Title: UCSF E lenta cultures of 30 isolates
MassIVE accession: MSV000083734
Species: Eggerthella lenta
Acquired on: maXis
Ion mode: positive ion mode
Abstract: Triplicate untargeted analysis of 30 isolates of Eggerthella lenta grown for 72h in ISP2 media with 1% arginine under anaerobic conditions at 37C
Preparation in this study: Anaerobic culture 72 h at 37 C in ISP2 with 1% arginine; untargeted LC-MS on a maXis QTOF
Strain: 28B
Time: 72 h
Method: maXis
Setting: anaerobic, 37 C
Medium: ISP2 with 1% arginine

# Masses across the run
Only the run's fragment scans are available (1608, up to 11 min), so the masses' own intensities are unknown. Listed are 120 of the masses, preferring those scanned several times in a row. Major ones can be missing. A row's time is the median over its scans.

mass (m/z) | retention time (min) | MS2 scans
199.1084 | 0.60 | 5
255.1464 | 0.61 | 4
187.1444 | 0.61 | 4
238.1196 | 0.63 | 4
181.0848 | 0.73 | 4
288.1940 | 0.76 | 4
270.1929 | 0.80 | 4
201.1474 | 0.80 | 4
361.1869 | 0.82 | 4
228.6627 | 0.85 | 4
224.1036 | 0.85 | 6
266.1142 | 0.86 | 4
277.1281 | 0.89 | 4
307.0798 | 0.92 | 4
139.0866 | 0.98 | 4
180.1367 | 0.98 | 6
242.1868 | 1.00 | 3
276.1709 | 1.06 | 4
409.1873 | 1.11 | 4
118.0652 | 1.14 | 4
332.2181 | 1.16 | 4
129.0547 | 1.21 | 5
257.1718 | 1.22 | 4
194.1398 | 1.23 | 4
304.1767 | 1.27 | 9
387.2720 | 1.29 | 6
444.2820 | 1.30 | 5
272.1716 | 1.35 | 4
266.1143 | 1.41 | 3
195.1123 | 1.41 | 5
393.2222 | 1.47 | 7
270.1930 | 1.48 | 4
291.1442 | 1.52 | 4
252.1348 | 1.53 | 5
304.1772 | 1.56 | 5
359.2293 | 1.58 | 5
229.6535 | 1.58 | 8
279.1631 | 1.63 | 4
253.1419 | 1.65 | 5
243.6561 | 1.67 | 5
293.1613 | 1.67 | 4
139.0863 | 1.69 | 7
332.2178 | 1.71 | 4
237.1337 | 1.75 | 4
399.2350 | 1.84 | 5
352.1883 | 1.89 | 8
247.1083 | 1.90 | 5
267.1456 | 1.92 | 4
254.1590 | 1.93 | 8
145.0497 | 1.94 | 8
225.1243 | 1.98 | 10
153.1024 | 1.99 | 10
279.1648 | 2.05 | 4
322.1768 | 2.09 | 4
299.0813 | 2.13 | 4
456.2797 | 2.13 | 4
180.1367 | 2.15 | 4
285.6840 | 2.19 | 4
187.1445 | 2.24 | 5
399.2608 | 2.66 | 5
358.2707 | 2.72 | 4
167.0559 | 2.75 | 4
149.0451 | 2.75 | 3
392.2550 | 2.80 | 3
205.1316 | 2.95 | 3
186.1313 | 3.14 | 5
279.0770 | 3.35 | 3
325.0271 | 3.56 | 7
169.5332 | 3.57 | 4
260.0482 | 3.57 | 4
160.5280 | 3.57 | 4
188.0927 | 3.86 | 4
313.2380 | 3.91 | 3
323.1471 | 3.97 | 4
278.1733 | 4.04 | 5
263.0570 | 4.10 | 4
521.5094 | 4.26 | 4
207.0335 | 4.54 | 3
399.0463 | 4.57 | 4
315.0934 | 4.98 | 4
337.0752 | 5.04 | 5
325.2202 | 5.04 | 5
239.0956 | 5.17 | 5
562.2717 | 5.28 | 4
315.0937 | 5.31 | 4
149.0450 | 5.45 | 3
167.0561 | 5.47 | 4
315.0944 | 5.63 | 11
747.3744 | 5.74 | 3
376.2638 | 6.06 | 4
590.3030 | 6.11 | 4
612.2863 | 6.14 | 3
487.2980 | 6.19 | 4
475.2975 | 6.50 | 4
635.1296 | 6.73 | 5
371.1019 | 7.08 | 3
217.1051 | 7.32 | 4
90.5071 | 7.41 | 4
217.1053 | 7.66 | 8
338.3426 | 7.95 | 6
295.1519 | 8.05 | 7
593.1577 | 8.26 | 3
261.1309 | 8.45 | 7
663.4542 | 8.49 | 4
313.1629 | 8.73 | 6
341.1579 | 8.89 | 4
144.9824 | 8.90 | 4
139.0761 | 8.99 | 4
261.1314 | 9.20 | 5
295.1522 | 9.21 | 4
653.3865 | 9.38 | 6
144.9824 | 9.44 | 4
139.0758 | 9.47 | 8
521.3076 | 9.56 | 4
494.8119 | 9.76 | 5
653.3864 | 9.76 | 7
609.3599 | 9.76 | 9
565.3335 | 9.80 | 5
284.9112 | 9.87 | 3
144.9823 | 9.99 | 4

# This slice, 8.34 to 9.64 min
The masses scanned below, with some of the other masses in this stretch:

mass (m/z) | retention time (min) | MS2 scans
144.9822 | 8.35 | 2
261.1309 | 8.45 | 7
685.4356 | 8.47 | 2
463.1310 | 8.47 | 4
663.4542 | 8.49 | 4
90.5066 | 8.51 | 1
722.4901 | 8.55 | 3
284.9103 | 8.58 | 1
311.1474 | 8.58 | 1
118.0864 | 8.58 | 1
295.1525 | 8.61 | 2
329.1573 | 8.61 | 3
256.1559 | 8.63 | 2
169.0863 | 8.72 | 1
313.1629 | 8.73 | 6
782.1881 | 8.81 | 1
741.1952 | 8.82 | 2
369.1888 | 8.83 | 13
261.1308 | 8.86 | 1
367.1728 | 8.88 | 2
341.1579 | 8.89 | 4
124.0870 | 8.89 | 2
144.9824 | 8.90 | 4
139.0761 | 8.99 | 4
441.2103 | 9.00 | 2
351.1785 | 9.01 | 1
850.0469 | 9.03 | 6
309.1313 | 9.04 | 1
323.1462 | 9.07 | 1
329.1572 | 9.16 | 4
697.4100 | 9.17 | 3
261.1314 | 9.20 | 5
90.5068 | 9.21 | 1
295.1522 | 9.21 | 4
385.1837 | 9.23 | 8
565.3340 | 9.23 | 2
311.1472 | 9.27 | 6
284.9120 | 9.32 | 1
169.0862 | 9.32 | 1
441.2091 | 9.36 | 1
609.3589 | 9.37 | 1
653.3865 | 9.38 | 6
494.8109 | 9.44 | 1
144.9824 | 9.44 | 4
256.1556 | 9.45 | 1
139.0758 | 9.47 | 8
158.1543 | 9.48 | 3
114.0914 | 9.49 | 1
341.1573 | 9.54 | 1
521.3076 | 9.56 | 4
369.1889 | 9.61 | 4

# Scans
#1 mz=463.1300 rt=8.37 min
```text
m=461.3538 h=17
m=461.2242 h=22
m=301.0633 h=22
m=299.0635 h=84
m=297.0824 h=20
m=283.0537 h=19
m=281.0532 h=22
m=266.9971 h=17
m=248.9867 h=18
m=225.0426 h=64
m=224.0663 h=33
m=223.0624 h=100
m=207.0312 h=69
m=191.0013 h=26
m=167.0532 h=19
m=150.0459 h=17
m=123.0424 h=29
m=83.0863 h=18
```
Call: Low-mass fragments fit 83.0863 C6H11+. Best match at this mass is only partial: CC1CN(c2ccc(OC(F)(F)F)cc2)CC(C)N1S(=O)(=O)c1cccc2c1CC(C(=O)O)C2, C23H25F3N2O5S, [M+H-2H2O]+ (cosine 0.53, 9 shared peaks).

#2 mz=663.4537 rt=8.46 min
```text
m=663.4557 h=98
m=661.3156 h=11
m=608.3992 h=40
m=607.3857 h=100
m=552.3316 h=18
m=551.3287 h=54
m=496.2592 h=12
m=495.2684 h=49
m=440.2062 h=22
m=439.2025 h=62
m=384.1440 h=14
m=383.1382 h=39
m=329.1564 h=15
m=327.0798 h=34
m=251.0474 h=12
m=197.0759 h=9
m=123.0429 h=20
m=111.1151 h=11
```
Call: Ion formula C42H64O4P+; adduct and structure open.

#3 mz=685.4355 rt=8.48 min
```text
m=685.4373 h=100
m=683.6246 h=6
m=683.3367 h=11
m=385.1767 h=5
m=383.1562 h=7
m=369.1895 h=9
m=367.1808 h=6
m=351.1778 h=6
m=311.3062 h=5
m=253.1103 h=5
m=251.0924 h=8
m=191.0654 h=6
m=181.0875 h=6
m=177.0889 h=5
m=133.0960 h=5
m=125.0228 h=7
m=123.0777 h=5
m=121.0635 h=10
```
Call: Ion formula C42H63NaO4P+; adduct and structure open. Another ion of the same compound would help confirm this.

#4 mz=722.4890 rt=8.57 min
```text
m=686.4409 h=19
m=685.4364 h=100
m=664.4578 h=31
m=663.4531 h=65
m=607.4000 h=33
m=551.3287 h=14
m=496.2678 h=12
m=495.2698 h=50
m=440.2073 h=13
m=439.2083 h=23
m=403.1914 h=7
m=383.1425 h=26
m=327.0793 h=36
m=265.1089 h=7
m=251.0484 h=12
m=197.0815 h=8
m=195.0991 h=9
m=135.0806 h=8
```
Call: Ion formula probably C44H69NO5P+.

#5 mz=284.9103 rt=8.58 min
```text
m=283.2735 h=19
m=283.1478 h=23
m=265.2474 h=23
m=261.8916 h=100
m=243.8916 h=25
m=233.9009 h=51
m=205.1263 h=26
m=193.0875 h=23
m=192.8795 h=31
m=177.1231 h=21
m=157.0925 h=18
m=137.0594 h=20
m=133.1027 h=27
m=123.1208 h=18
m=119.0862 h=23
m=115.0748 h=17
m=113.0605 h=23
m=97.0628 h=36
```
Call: No annotation.

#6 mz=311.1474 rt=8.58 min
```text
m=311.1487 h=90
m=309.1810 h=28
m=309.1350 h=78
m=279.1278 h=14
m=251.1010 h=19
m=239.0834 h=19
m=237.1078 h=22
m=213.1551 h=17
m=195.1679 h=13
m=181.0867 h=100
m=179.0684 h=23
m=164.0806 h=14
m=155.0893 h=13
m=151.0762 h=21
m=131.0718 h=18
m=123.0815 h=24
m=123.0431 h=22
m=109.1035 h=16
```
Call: Ion formula probably C14H24NaO6+. A better scan would help confirm this.

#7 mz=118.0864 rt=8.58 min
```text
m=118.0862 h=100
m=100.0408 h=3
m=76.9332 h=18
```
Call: Ion formula C5H12NO2+; adduct and structure open. A better scan would help confirm this.

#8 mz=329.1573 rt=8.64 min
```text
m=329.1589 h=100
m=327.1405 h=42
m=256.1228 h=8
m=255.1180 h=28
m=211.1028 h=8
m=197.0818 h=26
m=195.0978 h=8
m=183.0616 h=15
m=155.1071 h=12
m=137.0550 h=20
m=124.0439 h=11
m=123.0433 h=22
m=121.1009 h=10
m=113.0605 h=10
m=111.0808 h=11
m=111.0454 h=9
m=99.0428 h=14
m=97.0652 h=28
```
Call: Ion formula probably C14H26NaO7+. Another ion of the same compound would help confirm this.

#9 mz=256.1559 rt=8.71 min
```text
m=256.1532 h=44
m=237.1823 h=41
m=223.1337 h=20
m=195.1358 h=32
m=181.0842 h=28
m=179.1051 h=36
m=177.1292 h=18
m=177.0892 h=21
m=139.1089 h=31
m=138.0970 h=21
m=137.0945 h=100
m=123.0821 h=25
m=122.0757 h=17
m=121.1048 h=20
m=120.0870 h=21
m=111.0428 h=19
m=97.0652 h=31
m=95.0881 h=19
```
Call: Ion formula probably C13H22NO4+. A better scan would help confirm this. Much of the strong signal is not assigned to this ion.

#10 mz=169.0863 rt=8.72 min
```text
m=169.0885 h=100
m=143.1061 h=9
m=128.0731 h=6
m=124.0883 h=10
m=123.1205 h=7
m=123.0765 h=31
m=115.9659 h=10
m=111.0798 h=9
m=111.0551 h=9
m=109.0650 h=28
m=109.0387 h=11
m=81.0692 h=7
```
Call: Losses from the precursor: C2H4O2 to 109.0650. Low-mass fragments fit 111.0551 C5H7N2O+, 81.0692 C6H9+.

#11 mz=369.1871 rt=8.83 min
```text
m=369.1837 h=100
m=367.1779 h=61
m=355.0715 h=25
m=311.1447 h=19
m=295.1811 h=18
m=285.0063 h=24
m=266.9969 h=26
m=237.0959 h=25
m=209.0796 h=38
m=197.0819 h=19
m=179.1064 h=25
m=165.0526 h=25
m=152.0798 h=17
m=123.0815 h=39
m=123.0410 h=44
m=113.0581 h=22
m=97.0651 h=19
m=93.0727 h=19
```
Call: Low-mass fragments fit 123.0815 C8H11O+.

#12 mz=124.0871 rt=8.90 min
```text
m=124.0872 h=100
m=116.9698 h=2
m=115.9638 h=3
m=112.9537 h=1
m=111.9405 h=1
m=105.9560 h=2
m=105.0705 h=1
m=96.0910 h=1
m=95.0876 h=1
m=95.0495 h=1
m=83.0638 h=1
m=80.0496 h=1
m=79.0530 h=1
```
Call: Ion formula probably C6H10N3+.

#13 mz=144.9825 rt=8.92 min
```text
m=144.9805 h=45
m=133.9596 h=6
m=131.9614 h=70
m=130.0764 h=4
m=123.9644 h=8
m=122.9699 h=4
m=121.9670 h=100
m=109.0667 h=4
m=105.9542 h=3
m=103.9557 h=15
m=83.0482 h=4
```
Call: Reads as inorganic or metal-containing ion. (p = 0.80)

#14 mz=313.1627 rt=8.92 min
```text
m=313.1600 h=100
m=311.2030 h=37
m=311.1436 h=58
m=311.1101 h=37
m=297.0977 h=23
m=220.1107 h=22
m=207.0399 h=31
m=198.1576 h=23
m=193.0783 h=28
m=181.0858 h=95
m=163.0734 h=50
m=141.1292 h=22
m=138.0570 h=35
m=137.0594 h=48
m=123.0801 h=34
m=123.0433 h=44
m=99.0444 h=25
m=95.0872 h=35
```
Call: Unknown.

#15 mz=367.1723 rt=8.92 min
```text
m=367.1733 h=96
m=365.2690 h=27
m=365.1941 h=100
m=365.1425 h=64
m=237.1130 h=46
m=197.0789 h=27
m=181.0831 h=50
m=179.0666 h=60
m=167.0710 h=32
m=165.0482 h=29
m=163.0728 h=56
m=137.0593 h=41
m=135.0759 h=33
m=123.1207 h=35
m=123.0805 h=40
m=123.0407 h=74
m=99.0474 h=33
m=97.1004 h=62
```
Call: Ion formula probably C19H23N6S+. A better scan would help confirm this.

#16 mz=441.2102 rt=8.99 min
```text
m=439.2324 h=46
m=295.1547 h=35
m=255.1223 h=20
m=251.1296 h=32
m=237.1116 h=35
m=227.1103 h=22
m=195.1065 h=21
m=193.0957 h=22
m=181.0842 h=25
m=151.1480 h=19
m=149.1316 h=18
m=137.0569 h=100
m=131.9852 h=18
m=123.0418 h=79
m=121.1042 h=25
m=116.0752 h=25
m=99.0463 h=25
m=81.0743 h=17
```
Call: Low-mass fragments fit 151.1480 C11H19+.

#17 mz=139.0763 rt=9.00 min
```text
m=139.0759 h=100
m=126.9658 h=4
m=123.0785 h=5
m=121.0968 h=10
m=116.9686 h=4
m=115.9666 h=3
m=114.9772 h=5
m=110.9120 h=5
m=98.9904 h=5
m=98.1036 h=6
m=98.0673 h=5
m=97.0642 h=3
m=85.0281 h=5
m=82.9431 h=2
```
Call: Ion formula C8H11O2+; adduct and structure open. A better scan would help confirm this.

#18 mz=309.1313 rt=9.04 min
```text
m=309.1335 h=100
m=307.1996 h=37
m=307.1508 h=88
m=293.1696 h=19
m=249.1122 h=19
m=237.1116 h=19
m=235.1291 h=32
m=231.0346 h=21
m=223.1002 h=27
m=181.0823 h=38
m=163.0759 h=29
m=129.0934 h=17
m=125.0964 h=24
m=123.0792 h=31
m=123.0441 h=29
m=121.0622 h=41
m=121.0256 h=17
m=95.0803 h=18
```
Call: Unknown.

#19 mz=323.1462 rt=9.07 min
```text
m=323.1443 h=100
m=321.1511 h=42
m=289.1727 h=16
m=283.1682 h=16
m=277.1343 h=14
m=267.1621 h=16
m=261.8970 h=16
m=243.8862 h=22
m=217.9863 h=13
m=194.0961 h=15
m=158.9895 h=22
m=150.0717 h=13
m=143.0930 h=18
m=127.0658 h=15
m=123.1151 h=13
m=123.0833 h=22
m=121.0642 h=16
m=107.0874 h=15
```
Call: Unassigned.

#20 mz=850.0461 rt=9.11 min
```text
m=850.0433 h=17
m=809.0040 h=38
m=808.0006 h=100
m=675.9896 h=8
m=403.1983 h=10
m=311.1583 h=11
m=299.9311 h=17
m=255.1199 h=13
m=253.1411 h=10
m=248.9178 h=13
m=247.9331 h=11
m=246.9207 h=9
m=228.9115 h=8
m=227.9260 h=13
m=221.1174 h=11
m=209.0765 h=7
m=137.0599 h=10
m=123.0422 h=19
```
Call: Losses from the precursor: C3H6 to 808.0006.

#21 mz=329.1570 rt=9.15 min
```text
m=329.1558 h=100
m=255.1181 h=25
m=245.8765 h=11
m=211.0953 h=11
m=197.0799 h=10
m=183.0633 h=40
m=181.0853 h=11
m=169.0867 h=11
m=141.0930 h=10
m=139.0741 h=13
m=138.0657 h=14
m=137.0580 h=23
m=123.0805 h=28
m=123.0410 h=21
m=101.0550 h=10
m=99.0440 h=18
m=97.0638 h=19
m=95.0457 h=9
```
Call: Ion formula probably C14H26NaO7+. Another ion of the same compound would help confirm this. (p = 0.78).
Annotated peaks: m/z 329.1558 precursor | m/z 211.0953 C9H16NaO4+ | m/z 197.0799 C8H14NaO4+ | m/z 183.0633 C7H12NaO4+ | m/z 169.0867 C9H13O3+ | m/z 139.0741 C6H12NaO2+ | m/z 137.0580 C6H10NaO2+ | m/z 123.0805 C8H11O+ | m/z 123.0410 C5H8NaO2+ | m/z 99.0440 C5H7O2+

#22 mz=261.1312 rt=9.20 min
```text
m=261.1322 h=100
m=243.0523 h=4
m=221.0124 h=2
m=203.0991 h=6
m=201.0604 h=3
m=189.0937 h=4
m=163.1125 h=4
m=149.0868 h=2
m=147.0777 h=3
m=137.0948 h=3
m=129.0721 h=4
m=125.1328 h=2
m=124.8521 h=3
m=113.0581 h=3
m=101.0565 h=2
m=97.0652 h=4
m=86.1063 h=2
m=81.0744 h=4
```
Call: Low-mass fragments fit 163.1125 C11H15O+, 97.0652 C6H9O+.

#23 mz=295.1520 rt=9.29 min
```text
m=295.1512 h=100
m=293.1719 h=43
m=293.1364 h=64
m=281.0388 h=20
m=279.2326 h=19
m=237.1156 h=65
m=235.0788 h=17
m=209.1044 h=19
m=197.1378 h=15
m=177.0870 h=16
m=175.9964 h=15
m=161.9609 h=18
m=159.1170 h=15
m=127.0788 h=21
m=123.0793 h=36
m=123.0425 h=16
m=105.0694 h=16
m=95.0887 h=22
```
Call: Low-mass fragments fit 159.1170 C12H15+, 105.0694 C8H9+.

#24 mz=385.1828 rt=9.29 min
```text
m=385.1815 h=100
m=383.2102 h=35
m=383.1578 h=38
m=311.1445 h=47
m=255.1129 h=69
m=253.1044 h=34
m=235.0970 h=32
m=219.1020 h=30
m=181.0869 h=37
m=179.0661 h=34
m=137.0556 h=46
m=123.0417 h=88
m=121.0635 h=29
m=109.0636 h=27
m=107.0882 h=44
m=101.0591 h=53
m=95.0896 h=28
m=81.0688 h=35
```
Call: Reads as siloxane background ion. A better scan would help confirm this. (p = 0.93)

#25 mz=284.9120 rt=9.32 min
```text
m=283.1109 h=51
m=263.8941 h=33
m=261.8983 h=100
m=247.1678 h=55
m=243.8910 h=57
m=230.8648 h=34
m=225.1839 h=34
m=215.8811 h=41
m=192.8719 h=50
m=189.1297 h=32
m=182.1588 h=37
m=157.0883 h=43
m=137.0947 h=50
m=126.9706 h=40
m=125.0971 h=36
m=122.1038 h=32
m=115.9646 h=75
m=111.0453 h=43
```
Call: Unknown.

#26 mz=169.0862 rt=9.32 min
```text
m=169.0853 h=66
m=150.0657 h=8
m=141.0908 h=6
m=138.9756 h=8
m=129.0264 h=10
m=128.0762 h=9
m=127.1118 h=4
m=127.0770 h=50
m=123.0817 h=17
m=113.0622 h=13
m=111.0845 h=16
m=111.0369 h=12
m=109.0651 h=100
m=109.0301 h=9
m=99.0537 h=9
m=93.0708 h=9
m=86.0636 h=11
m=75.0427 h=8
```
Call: Likely formula C9H12O3 ([M+H]+, ion C9H13O3+). (p = 0.84).
Chance of each structure for C9H12O3 [M+H]+: (2,5-dimethylideneoxan-4-yl) acetate, C=C1CC(OC(C)=O)C(=C)CO1 (10%) | (5-hydroxy-4-methylcyclohexa-1,5-dien-1-yl) acetate, CC(=O)OC1=CCC(C)C(O)=C1 (5%) | (5,5-dimethyl-4-oxocyclopent-2-en-1-yl) acetate, CC(=O)OC1C=CC(=O)C1(C)C (4%) | other (81%)
Annotated peaks: m/z 169.0853 precursor | m/z 141.0908 C8H13O2+ (loss of CO) | m/z 123.0817 C8H11O+ (loss of CH2O2) | m/z 109.0651 C7H9O+ (loss of C2H4O2) | m/z 93.0708 C7H9+ (loss of C2H4O3)

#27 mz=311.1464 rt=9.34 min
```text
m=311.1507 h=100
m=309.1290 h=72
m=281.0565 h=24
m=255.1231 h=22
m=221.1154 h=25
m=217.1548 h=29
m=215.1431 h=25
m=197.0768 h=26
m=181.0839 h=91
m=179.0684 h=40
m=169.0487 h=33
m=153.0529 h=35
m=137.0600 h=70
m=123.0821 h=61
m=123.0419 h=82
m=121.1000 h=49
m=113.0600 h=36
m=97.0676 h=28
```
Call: Unassigned.

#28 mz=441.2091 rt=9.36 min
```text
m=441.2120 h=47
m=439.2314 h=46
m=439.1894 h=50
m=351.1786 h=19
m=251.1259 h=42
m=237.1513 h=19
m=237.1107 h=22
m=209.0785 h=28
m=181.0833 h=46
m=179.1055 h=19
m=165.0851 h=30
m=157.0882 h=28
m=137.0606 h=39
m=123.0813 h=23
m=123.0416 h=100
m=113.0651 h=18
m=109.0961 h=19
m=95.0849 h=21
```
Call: Low-mass fragments fit 123.0813 C8H11O+, 95.0849 C7H11+.

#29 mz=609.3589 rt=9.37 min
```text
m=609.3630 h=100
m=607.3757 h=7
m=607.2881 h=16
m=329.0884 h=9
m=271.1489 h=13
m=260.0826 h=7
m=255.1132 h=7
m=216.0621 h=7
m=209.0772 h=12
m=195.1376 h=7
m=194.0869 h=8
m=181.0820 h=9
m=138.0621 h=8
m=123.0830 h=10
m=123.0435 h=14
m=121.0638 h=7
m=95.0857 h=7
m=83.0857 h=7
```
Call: Ion formula probably C31H54NaO10+. A better scan would help confirm this.

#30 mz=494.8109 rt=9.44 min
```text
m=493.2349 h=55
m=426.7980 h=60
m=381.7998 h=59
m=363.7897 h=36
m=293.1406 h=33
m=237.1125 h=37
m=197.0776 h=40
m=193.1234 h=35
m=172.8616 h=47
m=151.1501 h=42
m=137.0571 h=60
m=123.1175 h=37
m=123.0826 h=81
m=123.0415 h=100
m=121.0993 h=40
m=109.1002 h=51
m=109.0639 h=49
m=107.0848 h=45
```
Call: Low-mass fragments fit 123.1175 C9H15+.

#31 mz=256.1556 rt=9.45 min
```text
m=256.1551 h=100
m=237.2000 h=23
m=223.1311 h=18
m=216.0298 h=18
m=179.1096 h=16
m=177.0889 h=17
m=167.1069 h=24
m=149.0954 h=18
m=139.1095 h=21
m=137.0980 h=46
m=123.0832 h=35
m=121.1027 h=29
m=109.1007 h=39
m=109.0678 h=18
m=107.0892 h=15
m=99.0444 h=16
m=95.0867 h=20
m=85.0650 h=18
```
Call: Ion formula probably C13H22NO4+. A better scan would help confirm this.

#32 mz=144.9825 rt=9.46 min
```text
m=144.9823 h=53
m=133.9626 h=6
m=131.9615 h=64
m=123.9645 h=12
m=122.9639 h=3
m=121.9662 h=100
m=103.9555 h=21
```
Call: Reads as inorganic or metal-containing ion. (p = 0.80)

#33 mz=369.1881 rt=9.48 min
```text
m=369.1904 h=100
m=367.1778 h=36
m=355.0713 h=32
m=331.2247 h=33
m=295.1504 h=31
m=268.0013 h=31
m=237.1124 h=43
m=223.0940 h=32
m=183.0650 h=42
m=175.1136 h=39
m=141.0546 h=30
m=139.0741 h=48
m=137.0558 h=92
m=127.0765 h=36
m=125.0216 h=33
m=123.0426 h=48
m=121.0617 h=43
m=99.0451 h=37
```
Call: Low-mass fragments fit 127.0765 C7H11O2+, 99.0451 C5H7O2+.

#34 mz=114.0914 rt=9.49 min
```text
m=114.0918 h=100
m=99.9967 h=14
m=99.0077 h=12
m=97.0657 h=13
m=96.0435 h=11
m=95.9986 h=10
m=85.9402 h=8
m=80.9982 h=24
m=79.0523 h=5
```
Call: Ion formula probably C6H12NO+.

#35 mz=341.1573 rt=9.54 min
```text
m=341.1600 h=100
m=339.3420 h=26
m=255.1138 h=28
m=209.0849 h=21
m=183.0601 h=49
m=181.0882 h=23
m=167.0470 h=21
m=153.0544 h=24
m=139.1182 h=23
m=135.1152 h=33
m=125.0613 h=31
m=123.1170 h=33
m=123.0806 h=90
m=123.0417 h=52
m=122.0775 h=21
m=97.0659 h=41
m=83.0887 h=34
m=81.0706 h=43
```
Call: Ion formula probably C15H26NaO7+. This spectrum alone may not be enough to confirm it. Much of the strong signal is not assigned to this ion.

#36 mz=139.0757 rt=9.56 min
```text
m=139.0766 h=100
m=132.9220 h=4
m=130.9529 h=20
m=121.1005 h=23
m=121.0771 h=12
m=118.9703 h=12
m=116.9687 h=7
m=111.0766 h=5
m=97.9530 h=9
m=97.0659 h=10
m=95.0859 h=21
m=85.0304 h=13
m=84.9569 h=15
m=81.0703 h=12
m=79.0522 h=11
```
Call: Likely formula C8H10O2 ([M+H]+, ion C8H11O2+).

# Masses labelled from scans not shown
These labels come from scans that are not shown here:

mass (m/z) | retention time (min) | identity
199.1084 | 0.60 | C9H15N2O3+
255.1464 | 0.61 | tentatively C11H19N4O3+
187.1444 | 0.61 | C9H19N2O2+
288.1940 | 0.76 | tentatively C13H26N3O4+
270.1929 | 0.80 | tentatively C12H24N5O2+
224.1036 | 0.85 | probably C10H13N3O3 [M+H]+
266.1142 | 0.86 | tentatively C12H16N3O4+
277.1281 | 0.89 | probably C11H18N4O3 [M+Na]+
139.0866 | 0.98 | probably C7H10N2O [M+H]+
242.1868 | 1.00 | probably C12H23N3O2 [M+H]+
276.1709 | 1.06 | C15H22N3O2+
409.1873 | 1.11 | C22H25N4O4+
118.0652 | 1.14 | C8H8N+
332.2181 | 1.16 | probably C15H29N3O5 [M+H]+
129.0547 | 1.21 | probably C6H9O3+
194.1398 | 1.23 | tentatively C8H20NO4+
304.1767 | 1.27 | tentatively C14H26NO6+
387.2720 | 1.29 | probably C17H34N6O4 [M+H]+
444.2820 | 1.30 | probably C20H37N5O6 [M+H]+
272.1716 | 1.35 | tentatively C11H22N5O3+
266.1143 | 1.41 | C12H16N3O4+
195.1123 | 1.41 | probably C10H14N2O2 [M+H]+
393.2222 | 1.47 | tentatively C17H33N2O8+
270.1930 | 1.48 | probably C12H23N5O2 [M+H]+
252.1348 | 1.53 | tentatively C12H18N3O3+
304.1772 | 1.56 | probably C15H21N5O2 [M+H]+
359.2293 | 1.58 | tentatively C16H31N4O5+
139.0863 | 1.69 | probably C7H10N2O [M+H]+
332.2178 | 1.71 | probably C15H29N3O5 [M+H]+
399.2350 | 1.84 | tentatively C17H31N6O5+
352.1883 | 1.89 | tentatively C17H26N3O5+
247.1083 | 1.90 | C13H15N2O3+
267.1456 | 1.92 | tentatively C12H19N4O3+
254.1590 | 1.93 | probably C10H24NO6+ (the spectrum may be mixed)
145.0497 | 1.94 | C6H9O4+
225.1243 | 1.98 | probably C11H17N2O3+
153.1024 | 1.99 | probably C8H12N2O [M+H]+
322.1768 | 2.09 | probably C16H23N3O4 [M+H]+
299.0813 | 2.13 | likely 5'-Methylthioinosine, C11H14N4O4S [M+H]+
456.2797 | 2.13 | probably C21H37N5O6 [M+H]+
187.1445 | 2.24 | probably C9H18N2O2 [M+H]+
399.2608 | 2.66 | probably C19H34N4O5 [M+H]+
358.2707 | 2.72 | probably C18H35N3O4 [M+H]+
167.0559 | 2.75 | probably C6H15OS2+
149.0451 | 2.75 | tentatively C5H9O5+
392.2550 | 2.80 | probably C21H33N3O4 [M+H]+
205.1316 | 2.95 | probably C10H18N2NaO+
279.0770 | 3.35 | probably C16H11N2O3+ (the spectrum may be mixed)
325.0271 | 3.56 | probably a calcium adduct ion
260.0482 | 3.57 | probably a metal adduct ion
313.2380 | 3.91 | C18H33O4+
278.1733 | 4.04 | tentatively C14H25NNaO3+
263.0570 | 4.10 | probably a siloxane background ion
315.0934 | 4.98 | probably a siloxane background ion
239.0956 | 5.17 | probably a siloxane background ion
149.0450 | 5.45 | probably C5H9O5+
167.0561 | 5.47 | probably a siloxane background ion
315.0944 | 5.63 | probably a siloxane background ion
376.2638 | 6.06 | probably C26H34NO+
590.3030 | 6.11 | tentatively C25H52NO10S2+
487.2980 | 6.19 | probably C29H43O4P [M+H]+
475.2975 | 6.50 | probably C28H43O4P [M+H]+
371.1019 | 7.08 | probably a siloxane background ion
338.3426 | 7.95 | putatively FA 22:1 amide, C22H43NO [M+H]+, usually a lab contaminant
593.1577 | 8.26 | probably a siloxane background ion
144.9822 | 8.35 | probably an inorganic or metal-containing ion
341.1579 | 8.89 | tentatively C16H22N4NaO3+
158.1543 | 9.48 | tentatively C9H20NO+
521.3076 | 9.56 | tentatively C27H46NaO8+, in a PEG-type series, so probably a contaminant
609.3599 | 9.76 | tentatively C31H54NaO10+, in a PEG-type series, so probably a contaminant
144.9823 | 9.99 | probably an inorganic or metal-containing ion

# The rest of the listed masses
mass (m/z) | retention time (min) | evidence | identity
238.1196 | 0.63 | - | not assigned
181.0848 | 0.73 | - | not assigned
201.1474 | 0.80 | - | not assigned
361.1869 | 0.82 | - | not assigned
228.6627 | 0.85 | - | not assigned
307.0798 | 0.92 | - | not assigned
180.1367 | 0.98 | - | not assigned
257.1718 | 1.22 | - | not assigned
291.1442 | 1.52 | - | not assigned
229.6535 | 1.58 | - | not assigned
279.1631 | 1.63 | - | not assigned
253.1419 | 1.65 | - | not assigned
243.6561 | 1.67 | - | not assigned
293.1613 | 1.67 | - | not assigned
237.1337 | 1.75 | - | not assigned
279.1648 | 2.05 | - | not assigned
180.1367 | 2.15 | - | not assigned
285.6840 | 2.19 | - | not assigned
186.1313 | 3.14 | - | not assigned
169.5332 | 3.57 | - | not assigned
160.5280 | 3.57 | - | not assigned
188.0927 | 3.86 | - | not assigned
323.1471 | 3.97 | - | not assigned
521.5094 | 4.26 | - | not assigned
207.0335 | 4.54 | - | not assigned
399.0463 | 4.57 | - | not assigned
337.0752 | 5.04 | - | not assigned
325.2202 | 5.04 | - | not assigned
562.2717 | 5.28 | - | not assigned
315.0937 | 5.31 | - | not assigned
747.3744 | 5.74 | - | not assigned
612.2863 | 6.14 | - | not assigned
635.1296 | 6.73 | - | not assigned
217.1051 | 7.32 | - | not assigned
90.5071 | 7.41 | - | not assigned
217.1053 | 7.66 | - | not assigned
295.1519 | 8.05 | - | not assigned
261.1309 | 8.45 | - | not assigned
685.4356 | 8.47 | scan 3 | probably C42H63NaO4P+
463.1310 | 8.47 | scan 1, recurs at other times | not assigned (perhaps background, or a peak's tail)
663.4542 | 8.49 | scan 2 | probably C42H64O4P+
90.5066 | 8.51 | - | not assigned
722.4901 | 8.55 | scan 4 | tentatively C44H69NO5P+
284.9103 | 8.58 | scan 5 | not assigned
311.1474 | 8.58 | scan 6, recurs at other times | tentatively C14H24NaO6+ (perhaps background, or a peak's tail)
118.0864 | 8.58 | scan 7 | probably C5H12NO2+
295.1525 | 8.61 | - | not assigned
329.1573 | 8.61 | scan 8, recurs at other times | tentatively C14H26NaO7+ (perhaps background, or a peak's tail)
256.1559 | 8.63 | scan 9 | tentatively C13H22NO4+ (the spectrum may be mixed)
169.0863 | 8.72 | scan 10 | not assigned
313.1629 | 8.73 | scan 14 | not assigned
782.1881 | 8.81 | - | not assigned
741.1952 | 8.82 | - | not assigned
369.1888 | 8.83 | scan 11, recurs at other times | not assigned (perhaps background, or a peak's tail)
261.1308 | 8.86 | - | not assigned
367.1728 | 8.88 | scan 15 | tentatively C19H23N6S+
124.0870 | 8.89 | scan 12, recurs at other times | tentatively C6H10N3+ (perhaps background, or a peak's tail)
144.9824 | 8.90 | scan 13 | probably an inorganic or metal-containing ion
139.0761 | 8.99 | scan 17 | probably C8H11O2+
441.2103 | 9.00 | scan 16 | not assigned
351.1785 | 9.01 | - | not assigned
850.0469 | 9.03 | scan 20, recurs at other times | not assigned (perhaps background, or a peak's tail)
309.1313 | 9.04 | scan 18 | not assigned
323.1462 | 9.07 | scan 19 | not assigned
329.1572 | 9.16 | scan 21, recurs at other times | tentatively C14H26NaO7+ (perhaps background, or a peak's tail)
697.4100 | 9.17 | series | probably an ethoxylated polymer, one of a series with steps of C2H4O
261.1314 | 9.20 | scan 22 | not assigned
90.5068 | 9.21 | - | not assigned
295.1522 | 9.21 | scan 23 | not assigned
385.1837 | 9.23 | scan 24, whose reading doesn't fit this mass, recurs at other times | not assigned (perhaps background, or a peak's tail)
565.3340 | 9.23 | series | probably an ethoxylated polymer, one of a series with steps of C2H4O
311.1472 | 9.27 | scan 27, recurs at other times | not assigned (perhaps background, or a peak's tail)
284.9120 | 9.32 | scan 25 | not assigned
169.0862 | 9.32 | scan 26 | probably C9H12O3 [M+H]+
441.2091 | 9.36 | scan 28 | not assigned
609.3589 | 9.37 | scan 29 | tentatively C31H54NaO10+, in a PEG-type series, so probably a contaminant
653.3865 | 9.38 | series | probably an ethoxylated polymer, one of a series with steps of C2H4O
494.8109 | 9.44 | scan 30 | not assigned
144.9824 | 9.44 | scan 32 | probably an inorganic or metal-containing ion
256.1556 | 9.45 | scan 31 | tentatively C13H22NO4+
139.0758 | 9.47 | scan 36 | probably C8H10O2 [M+H]+
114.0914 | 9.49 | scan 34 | tentatively C6H12NO+
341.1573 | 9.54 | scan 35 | tentatively C15H26NaO7+ (the spectrum may be mixed)
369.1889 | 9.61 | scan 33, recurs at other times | not assigned (perhaps background, or a peak's tail)
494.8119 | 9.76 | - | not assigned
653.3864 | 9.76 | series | probably an ethoxylated polymer, one of a series with steps of C2H4O
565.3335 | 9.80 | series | probably an ethoxylated polymer, one of a series with steps of C2H4O
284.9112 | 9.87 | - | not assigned